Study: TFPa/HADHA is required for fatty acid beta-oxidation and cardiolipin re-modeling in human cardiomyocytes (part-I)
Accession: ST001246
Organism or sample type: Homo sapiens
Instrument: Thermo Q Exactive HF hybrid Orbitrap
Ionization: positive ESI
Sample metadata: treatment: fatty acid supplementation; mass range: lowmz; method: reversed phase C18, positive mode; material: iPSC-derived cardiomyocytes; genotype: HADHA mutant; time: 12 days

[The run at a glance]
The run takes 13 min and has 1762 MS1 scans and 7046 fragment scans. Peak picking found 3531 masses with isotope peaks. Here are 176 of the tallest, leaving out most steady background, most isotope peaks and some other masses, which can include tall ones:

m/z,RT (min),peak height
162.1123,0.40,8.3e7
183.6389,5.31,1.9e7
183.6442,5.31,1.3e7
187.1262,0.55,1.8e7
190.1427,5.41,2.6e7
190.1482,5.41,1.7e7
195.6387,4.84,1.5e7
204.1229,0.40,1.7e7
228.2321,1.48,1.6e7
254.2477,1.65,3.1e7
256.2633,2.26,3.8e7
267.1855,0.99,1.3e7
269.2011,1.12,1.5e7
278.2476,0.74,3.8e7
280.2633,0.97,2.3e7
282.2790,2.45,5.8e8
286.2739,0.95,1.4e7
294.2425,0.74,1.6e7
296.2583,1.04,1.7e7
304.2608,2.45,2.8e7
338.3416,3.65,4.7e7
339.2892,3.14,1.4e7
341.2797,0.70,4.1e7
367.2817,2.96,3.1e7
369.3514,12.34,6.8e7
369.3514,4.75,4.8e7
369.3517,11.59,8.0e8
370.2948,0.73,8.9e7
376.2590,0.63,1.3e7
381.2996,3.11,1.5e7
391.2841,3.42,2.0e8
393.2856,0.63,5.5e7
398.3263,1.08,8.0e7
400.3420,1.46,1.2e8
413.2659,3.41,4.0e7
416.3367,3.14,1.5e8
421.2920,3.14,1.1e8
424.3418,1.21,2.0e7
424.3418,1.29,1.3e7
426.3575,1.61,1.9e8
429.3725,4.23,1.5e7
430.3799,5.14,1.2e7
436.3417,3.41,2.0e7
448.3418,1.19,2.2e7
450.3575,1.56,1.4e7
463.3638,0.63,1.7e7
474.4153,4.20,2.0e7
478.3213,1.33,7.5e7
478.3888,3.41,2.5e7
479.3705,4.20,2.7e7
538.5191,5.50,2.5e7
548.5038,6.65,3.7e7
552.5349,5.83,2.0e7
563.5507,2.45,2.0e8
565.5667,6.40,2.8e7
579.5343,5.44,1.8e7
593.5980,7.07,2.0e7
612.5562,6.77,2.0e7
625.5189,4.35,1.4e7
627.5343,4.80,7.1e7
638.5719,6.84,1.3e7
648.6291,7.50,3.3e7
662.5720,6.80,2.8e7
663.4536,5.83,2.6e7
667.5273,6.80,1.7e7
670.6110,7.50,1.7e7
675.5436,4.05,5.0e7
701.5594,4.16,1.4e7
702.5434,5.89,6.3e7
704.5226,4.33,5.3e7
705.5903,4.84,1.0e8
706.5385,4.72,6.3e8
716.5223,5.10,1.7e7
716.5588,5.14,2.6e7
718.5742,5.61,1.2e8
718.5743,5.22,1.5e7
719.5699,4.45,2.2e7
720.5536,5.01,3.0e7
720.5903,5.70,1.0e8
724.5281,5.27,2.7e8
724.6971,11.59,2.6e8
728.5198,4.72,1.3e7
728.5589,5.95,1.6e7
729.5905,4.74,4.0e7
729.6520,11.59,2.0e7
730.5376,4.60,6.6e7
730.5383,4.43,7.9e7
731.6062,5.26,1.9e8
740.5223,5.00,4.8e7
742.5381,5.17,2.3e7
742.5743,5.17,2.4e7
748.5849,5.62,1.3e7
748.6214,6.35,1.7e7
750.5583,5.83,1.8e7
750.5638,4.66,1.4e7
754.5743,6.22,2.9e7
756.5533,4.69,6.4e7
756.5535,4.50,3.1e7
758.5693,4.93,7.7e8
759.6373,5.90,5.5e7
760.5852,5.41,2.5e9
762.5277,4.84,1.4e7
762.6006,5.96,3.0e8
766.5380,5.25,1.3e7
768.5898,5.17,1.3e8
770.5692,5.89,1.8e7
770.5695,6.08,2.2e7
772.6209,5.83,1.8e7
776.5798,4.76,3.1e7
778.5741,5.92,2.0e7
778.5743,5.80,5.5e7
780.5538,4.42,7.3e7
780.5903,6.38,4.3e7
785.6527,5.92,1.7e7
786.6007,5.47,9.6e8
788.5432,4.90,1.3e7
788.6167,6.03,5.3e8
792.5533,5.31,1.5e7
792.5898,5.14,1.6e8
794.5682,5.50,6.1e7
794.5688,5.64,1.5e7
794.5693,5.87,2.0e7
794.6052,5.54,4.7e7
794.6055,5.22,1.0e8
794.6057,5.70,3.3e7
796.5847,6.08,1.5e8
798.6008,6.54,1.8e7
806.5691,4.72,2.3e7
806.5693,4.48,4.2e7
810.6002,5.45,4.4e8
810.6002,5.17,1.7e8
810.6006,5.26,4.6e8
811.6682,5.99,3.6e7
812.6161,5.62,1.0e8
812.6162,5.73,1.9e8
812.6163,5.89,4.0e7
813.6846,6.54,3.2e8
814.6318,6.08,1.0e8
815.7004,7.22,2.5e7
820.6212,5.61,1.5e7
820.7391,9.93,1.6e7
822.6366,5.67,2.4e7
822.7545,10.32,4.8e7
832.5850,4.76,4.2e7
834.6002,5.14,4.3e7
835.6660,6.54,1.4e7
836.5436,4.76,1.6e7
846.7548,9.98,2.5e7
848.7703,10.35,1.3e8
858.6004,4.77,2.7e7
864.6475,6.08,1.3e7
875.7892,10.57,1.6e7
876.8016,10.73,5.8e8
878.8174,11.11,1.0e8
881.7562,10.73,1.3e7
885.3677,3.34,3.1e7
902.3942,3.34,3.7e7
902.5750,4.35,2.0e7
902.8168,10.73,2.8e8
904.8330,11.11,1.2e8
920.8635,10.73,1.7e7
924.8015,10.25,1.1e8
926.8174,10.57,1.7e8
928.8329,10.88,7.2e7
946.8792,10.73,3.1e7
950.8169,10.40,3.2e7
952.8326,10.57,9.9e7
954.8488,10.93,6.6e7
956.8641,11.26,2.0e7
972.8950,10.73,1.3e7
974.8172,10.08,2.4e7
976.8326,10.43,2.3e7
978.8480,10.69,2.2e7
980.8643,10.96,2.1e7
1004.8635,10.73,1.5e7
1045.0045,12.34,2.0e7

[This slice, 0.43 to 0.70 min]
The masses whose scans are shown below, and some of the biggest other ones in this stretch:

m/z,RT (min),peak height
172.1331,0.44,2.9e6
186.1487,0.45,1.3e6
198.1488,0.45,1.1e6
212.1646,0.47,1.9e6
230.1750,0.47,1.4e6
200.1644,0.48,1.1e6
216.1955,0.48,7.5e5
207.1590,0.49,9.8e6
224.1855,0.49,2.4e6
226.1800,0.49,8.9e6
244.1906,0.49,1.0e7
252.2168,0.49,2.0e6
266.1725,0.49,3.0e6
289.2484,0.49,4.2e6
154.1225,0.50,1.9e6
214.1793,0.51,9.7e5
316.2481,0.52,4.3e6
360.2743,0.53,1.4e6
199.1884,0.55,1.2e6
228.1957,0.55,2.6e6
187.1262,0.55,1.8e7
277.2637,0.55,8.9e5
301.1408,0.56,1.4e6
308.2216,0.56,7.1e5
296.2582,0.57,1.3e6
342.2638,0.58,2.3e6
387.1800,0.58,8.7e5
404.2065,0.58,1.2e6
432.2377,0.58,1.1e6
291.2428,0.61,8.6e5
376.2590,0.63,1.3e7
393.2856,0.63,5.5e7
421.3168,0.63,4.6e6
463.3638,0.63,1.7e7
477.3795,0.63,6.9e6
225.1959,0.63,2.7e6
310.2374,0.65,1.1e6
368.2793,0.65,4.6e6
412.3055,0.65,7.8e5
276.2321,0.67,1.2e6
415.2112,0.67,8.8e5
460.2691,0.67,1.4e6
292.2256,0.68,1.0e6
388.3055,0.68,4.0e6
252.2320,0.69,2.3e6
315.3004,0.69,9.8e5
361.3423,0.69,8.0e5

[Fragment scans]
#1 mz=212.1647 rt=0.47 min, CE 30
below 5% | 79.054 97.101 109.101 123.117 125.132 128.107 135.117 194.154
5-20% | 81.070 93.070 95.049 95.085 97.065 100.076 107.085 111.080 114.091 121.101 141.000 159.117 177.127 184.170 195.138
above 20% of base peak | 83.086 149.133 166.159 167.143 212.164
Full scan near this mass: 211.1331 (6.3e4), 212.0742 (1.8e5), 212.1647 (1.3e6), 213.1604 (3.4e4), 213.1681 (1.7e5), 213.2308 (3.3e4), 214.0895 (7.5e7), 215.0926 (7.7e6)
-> Ion formula C12H22NO2+; adduct and structure open.
Annotated peaks:
- 79.054: C6H7+
- 81.070: C6H9+
- 83.086: C6H11+
- 93.070: C7H9+
- 95.049: C6H7O+
- 95.085: C7H11+
- 97.065: C6H9O+
- 97.101: C7H13+
- 100.076: C5H10NO+
- 107.085: C8H11+
- 109.101: C8H13+
- 111.080: C7H11O+
- 114.091: C6H12NO+ loss of C6H10O
- 121.101: C9H13+ loss of C3H9NO2
- 123.117: C9H15+ loss of C3H7NO2
- 125.132: C9H17+ loss of C3H5NO2
- 128.107: C7H14NO+ loss of C5H8O
- 135.117: C10H15+ loss of C2H7NO2
- 149.133: C11H17+ loss of CH5NO2
- 159.117: C12H15+ loss of 2 H2O + NH3
- 166.159: C11H20N+ loss of CH2O2
- 167.143: C11H19O+ loss of CH3NO
- 177.127: C12H17O+ loss of H2O + NH3
- 184.170: C11H22NO+ loss of CO
- 194.154: C12H20NO+ loss of H2O
- 195.138: C12H19O2+ loss of NH3
- 212.164: C12H22NO2+ (precursor)

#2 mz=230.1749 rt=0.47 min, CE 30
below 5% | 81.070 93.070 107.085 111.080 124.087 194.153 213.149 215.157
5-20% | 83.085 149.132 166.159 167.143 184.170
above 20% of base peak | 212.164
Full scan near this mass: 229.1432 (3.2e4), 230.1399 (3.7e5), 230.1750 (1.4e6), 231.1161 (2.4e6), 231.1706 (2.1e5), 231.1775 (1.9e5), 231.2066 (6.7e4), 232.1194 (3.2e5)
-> Ion C12H24NO3+, likely [M+H]+ of C12H23NO3; structure open. Class: Fatty Acyls.
Ranked candidates for C12H23NO3 [M+H]+:
- 12-amino-12-oxododecanoic acid, NC(=O)CCCCCCCCCCC(=O)O (in silico) (0.21)
- something else (0.79)
Annotated peaks:
- 81.070: C6H9+
- 83.085: C6H11+
- 149.132: C11H17+
- 166.159: C11H20N+ loss of CH2O2 + H2O
- 167.143: C11H19O+ loss of CH5NO2
- 184.170: C11H22NO+ loss of CH2O2
- 212.164: C12H22NO2+ loss of H2O

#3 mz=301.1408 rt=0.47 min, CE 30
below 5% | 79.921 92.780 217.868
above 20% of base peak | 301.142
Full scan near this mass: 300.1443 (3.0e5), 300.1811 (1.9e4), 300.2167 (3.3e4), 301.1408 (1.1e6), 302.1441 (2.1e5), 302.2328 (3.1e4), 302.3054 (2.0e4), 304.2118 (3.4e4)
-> Ion formula C16H22NaO4+; adduct and structure open. This ion alone may not settle the call.

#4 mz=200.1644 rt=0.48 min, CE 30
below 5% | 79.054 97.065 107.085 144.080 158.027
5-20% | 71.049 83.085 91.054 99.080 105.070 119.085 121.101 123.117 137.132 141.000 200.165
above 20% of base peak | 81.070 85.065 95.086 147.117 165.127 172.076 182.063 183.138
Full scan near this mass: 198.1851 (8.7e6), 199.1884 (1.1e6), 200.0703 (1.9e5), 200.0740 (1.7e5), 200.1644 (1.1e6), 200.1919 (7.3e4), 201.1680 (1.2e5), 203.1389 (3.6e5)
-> Ion formula C11H22NO2+; adduct and structure open.
Annotated peaks:
- 71.049: C4H7O+
- 81.070: C6H9+
- 83.085: C6H11+
- 85.065: C5H9O+
- 91.054: C7H7+
- 95.086: C7H11+
- 99.080: C6H11O+
- 105.070: C8H9+
- 119.085: C9H11+
- 121.101: C9H13+
- 123.117: C9H15+ loss of C2H7NO2
- 137.132: C10H17+ loss of CH5NO2
- 147.117: C11H15+ loss of 2 H2O + NH3
- 165.127: C11H17O+ loss of H2O + NH3
- 183.138: C11H19O2+ loss of NH3
- 200.165: C11H22NO2+ (precursor)

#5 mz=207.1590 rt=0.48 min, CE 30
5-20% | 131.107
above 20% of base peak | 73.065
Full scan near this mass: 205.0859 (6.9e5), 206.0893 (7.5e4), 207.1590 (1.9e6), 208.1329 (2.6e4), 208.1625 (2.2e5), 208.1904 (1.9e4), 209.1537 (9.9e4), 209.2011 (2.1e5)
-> Ion C10H23O4+, likely [M+H]+ of C10H22O4; structure open. Class: Organooxygen compounds.
Ranked candidates for C10H22O4 [M+H]+:
- COCC(C)OCC(C)OCC(C)O (0.44)
- 2-[2-(2-methoxypropoxy)propoxy]propan-1-ol, COC(C)COC(C)COC(C)CO (0.04)
- something else (0.52)
Annotated peaks:
- 73.065: C4H9O+
- 131.107: C7H15O2+ loss of C3H8O2

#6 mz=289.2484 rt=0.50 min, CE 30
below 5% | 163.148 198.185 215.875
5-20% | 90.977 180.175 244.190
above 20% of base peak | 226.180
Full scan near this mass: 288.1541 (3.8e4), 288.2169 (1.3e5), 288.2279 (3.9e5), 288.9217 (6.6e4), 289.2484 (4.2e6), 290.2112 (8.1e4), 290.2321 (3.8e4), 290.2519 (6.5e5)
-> Best ion formula, uncertain: C15H33N2O3+.
Annotated peaks:
- 180.175: C12H22N+
- 226.180: C13H24NO2+
- 244.190: C13H26NO3+ loss of C2H7N

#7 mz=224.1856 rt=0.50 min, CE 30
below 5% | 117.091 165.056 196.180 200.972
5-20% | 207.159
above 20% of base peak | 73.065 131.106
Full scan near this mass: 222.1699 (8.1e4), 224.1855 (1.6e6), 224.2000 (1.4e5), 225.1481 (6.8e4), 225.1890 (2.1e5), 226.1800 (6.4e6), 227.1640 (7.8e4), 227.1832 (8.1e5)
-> Elutes with scan 5, and the two masses fit one molecule, C10H22O4, as [M+H]+ there and [M+NH4]+ here. So this ion is probably C10H26NO4+.
Ranked candidates for C10H22O4 [M+NH4]+:
- COCC(C)OCC(C)OCC(C)O (0.25)
- something else (0.75)
Annotated peaks:
- 73.065: C4H9O+
- 131.106: C7H15O2+
- 207.159: C10H23O4+ loss of NH3

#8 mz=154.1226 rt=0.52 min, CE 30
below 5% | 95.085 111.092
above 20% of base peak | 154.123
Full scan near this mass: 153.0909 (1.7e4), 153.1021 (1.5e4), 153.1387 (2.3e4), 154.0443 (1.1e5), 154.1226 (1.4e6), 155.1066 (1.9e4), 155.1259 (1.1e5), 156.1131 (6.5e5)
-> Ion formula C9H16NO+; adduct and structure open. This ion alone may not settle the call.
Annotated peaks:
- 95.085: C7H11+ loss of C2H5NO
- 154.123: C9H16NO+ (precursor)

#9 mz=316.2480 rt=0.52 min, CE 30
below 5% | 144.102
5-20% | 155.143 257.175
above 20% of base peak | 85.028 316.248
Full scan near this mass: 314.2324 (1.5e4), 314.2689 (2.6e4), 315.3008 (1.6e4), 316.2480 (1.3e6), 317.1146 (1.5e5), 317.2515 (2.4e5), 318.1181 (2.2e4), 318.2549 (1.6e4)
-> Ion formula C17H34NO4+; adduct and structure open. Class: Fatty Acyls.
Annotated peaks:
- 85.028: C4H5O2+
- 155.143: C10H19O+
- 257.175: C14H25O4+ loss of C3H9N
- 316.248: C17H34NO4+ (precursor)

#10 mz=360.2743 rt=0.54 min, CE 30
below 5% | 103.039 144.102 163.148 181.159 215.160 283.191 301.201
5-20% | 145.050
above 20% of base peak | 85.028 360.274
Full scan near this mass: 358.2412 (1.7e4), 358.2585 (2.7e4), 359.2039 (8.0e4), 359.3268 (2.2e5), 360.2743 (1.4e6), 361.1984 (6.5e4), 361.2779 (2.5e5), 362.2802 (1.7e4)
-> [M+H]+ of CAR 12:0;O, C19H37NO5 (rule-based lipid annotation). The places of the oxygens and of any double bond are not determined.
Annotated peaks:
- 85.028: C4H5O2+
- 103.039: C4H7O3+
- 144.102: C7H14NO2+
- 145.050: C6H9O4+
- 163.148: C12H19+
- 283.191: C16H27O4+
- 360.274: C19H38NO5+ (precursor)

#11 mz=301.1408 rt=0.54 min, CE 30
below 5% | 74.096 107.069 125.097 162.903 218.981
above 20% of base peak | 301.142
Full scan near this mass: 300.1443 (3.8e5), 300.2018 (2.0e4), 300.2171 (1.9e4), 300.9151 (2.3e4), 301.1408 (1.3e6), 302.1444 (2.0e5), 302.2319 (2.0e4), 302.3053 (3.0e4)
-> Ion formula C16H22NaO4+; adduct and structure open. This ion alone may not settle the call.

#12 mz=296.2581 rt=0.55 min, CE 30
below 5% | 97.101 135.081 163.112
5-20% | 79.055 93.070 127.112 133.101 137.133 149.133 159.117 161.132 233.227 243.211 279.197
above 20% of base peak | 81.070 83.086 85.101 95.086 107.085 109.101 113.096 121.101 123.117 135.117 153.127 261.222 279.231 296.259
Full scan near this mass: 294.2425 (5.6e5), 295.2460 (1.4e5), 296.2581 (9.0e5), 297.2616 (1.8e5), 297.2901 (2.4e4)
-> Ion formula C18H34NO2+; adduct and structure open.
Annotated peaks:
- 79.055: C6H7+
- 81.070: C6H9+
- 83.086: C6H11+
- 85.101: C6H13+
- 93.070: C7H9+
- 95.086: C7H11+
- 97.101: C7H13+
- 107.085: C8H11+
- 109.101: C8H13+
- 113.096: C7H13O+
- 121.101: C9H13+
- 123.117: C9H15+
- 127.112: C8H15O+
- 133.101: C10H13+
- 135.081: C9H11O+
- 135.117: C10H15+
- 137.133: C10H17+
- 149.133: C11H17+
- 153.127: C10H17O+
- 159.117: C12H15+
- 161.132: C12H17+
- 233.227: C17H29+ loss of CH5NO2
- 243.211: C18H27+ loss of 2 H2O + NH3
- 261.222: C18H29O+ loss of H2O + NH3
- 279.231: C18H31O2+ loss of NH3
- 296.259: C18H34NO2+ (precursor)

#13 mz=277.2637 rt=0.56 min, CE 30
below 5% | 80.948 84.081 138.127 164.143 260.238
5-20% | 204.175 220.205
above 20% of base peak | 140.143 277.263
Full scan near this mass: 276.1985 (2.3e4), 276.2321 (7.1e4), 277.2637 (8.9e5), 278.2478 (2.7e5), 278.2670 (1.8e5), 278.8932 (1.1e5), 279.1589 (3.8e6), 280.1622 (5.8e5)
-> Ion formula C18H33N2+; adduct and structure open.
Ranked candidates for C18H32N2 [M+H]+:
- C=CC=C(C=C)CCCNC1CC(C)(C)NC(C)(C)C1 (0.05)
- CC(C)(C)C1=CCNC(C2CC(C(C)(C)C)CCN2)=C1 (0.05)
- CC1=CC(C)C(C=NC2CC(C)(C)NC(C)(C)C2)CC1 (in silico) (0.05)
- something else (0.85)
Annotated peaks:
- 140.143: C9H18N+
- 204.175: C14H22N+ loss of C4H11N
- 220.205: C15H26N+ loss of C3H7N
- 277.263: C18H33N2+ (precursor)

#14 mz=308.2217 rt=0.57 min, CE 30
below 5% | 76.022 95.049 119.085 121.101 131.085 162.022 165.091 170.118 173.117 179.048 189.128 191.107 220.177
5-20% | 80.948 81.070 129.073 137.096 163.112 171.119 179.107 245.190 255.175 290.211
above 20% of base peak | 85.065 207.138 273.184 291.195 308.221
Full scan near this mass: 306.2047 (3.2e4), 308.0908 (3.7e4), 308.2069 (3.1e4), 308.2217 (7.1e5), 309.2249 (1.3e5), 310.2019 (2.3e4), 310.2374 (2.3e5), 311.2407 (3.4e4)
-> Ion formula C18H30NO3+; adduct and structure open.
Annotated peaks:
- 81.070: C6H9+
- 85.065: C5H9O+
- 137.096: C9H13O+
- 163.112: C11H15O+
- 165.091: C10H13O2+
- 170.118: C9H16NO2+
- 179.107: C11H15O2+
- 189.128: C13H17O+
- 191.107: C12H15O2+
- 207.138: C13H19O2+
- 245.190: C17H25O+ loss of CH5NO2
- 255.175: C18H23O+ loss of 2 H2O + NH3
- 273.184: C18H25O2+ loss of H2O + NH3
- 290.211: C18H28NO2+ loss of H2O
- 291.195: C18H27O3+ loss of NH3
- 308.221: C18H30NO3+ (precursor)

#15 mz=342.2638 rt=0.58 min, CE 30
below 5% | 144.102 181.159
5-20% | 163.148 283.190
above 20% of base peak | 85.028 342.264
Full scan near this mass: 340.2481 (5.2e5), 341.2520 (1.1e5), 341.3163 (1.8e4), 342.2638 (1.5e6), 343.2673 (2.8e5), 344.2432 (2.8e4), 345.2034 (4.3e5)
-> acylcarnitine; CAR 12:1; C19H35NO4; [M+H]+.
Annotated peaks:
- 85.028: C4H5O2+
- 163.148: C12H19+
- 181.159: C12H21O+
- 283.190: C16H27O4+ loss of C3H9N
- 342.264: C19H36NO4+ (precursor)

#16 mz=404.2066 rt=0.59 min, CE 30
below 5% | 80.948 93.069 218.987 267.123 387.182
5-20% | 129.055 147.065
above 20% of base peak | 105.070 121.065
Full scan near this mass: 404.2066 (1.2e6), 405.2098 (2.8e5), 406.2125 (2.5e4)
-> Ion C22H30NO6+, likely [M+NH4]+ of C22H26O6; structure open.
Ranked candidates for C22H26O6 [M+NH4]+:
- Cc1ccc(C2OC3COC(c4ccc(C)cc4)OC3C(C(O)CO)O2)cc1 (0.47)
- Cc1ccc(C2OCC(C(O)C(O)C3COC(c4ccc(C)cc4)O3)O2)cc1 (0.09)
- Cc1ccccc1C1OC2COC(c3ccccc3C)OC2C(C(O)CO)O1 (0.04)
- Cc1ccc(C2OCC(C3OC(c4ccc(C)cc4)OC3C(O)CO)O2)cc1 (0.03)
- something else (0.37)
Annotated peaks:
- 105.070: C8H9+
- 121.065: C8H9O+
- 129.055: C6H9O3+
- 147.065: C6H11O4+

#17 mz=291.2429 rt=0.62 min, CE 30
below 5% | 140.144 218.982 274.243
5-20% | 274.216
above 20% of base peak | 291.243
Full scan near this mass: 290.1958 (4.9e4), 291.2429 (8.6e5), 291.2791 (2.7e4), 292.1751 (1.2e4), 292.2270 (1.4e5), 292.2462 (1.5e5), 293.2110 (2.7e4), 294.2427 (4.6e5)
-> Ion formula C18H31N2O+; adduct and structure open.
Annotated peaks:
- 140.144: C9H18N+
- 274.216: C18H28NO+ loss of NH3
- 291.243: C18H31N2O+ (precursor)

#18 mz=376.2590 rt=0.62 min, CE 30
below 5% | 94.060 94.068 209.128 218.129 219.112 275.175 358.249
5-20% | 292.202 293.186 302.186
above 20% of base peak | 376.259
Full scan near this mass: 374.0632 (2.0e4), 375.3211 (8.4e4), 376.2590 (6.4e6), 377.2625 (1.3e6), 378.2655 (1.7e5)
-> Ion formula C21H34N3O3+; adduct and structure open.
Annotated peaks:
- 209.128: C11H17N2O2+
- 218.129: C12H16N3O+
- 219.112: C12H15N2O2+
- 275.175: C16H23N2O2+
- 292.202: C16H26N3O2+ loss of C5H8O
- 293.186: C16H25N2O3+ loss of C5H9N
- 302.186: C17H24N3O2+ loss of C4H10O
- 358.249: C21H32N3O2+ loss of H2O
- 376.259: C21H34N3O3+ (precursor)

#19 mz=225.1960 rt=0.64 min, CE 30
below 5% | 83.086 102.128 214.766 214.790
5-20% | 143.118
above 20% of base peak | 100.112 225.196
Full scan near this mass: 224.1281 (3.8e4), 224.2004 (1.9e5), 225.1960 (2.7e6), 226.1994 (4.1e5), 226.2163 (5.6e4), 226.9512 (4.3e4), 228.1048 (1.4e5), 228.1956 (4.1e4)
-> [M+H]+ of C13H24N2O: Dicyclohexylurea, O=C(NC1CCCCC1)NC1CCCCC1. Class: Organic carbonic acids and derivatives.
Ranked candidates for C13H24N2O [M+H]+:
- Dicyclohexylurea, O=C(NC1CCCCC1)NC1CCCCC1 (0.98)
- something else (0.02)
Annotated peaks:
- 83.086: C6H11+ from *C1CCCCC1
- 100.112: C6H14N+ from *NC1CCCCC1
- 102.128: C6H16N+
- 143.118: C7H15N2O+ from *NC(=O)NC1CCCCC1
- 225.196: C13H25N2O+ (precursor)

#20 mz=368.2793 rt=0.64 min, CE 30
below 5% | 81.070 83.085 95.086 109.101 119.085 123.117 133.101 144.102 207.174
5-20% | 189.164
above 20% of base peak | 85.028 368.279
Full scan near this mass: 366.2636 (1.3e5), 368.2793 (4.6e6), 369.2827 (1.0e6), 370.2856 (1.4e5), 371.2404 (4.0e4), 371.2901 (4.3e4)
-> Fragments are those of a acylcarnitine. Mass fits CAR 14:2, C21H37NO4, as [M+H]+.
Annotated peaks:
- 81.070: C6H9+
- 85.028: C4H5O2+
- 189.164: C14H21+
- 368.279: C21H38NO4+ (precursor)

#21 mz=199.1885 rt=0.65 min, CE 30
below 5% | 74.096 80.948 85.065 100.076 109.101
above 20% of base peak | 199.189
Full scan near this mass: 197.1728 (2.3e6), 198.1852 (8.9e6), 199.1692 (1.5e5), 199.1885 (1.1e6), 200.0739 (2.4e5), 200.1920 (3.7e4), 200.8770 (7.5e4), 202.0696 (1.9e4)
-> Fragments with one fitting formula: 74.096 C4H12N+.

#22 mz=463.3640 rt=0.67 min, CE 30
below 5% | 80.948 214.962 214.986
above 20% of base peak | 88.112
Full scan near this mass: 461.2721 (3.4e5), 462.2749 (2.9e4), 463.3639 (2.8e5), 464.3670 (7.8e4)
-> Fragments with one fitting formula: 88.112 C5H14N+. Tentative formulas, best first: C26H47N4O3+ 0.45.

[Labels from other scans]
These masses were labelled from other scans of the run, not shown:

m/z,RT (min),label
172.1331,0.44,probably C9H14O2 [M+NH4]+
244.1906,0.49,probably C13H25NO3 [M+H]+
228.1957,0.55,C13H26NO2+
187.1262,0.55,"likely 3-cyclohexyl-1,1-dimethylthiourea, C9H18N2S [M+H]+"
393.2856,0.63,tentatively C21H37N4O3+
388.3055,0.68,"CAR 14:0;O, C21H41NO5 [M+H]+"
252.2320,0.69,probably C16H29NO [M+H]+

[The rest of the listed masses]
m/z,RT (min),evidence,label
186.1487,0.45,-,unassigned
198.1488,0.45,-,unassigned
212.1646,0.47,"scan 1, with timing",probably [M+H-H2O]+ of the molecule that gives 230.1750 (C12H23NO3)
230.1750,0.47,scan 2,probably C12H23NO3 [M+H]+
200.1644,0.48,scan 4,C11H22NO2+
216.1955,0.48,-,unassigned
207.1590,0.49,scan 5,probably C10H22O4 [M+H]+
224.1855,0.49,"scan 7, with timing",probably [M+NH4]+ of the molecule that gives 207.1590 (C10H22O4)
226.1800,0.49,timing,probably [M+H-H2O]+ of the molecule that gives 244.1906 (C13H25NO3)
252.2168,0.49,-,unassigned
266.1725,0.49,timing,probably [M+Na]+ of the molecule that gives 244.1906 (C13H25NO3)
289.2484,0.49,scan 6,tentatively C15H33N2O3+
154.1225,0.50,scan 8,probably C9H16NO+
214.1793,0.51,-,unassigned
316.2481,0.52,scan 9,C17H34NO4+
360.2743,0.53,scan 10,"CAR 12:0;O, C19H37NO5 [M+H]+"
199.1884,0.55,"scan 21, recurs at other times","unassigned (perhaps background, or a peak's tail)"
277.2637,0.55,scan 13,C18H33N2+
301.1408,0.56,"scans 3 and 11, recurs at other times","probably C16H22NaO4+ (perhaps background, or a peak's tail)"
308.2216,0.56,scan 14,C18H30NO3+
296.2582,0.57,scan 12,C18H34NO2+
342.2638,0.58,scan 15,"CAR 12:1, C19H35NO4 [M+H]+"
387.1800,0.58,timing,probably [M+H]+ of the molecule that gives 404.2065 (C22H26O6)
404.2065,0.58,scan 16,probably C22H26O6 [M+NH4]+
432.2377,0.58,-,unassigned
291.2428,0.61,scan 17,C18H31N2O+
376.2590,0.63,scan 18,C21H34N3O3+
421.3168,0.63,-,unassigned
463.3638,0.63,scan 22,unassigned
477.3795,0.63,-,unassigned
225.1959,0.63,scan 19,"Dicyclohexylurea, C13H24N2O [M+H]+, usually a lab contaminant"
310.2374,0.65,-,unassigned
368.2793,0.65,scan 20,"CAR 14:2, C21H37NO4 [M+H]+"
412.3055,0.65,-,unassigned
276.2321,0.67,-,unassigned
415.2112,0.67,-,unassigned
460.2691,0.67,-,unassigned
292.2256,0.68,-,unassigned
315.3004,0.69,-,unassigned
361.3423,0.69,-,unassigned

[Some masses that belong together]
- At 0.47 min, 2 masses probably come from one molecule, C12H23NO3: 230.1750 [M+H]+ and 212.1646 [M+H-H2O]+.
- At 0.49 min, 2 masses probably come from one molecule, C10H22O4: 207.1590 [M+H]+ and 224.1855 [M+NH4]+.
- At 0.49 min, 3 masses probably come from one molecule, C13H25NO3: 244.1906 [M+H]+, 266.1725 [M+Na]+ and 226.1800 [M+H-H2O]+.
- At 0.58 min, 2 masses probably come from one molecule, C22H26O6: 404.2065 [M+NH4]+ and 387.1800 [M+H]+.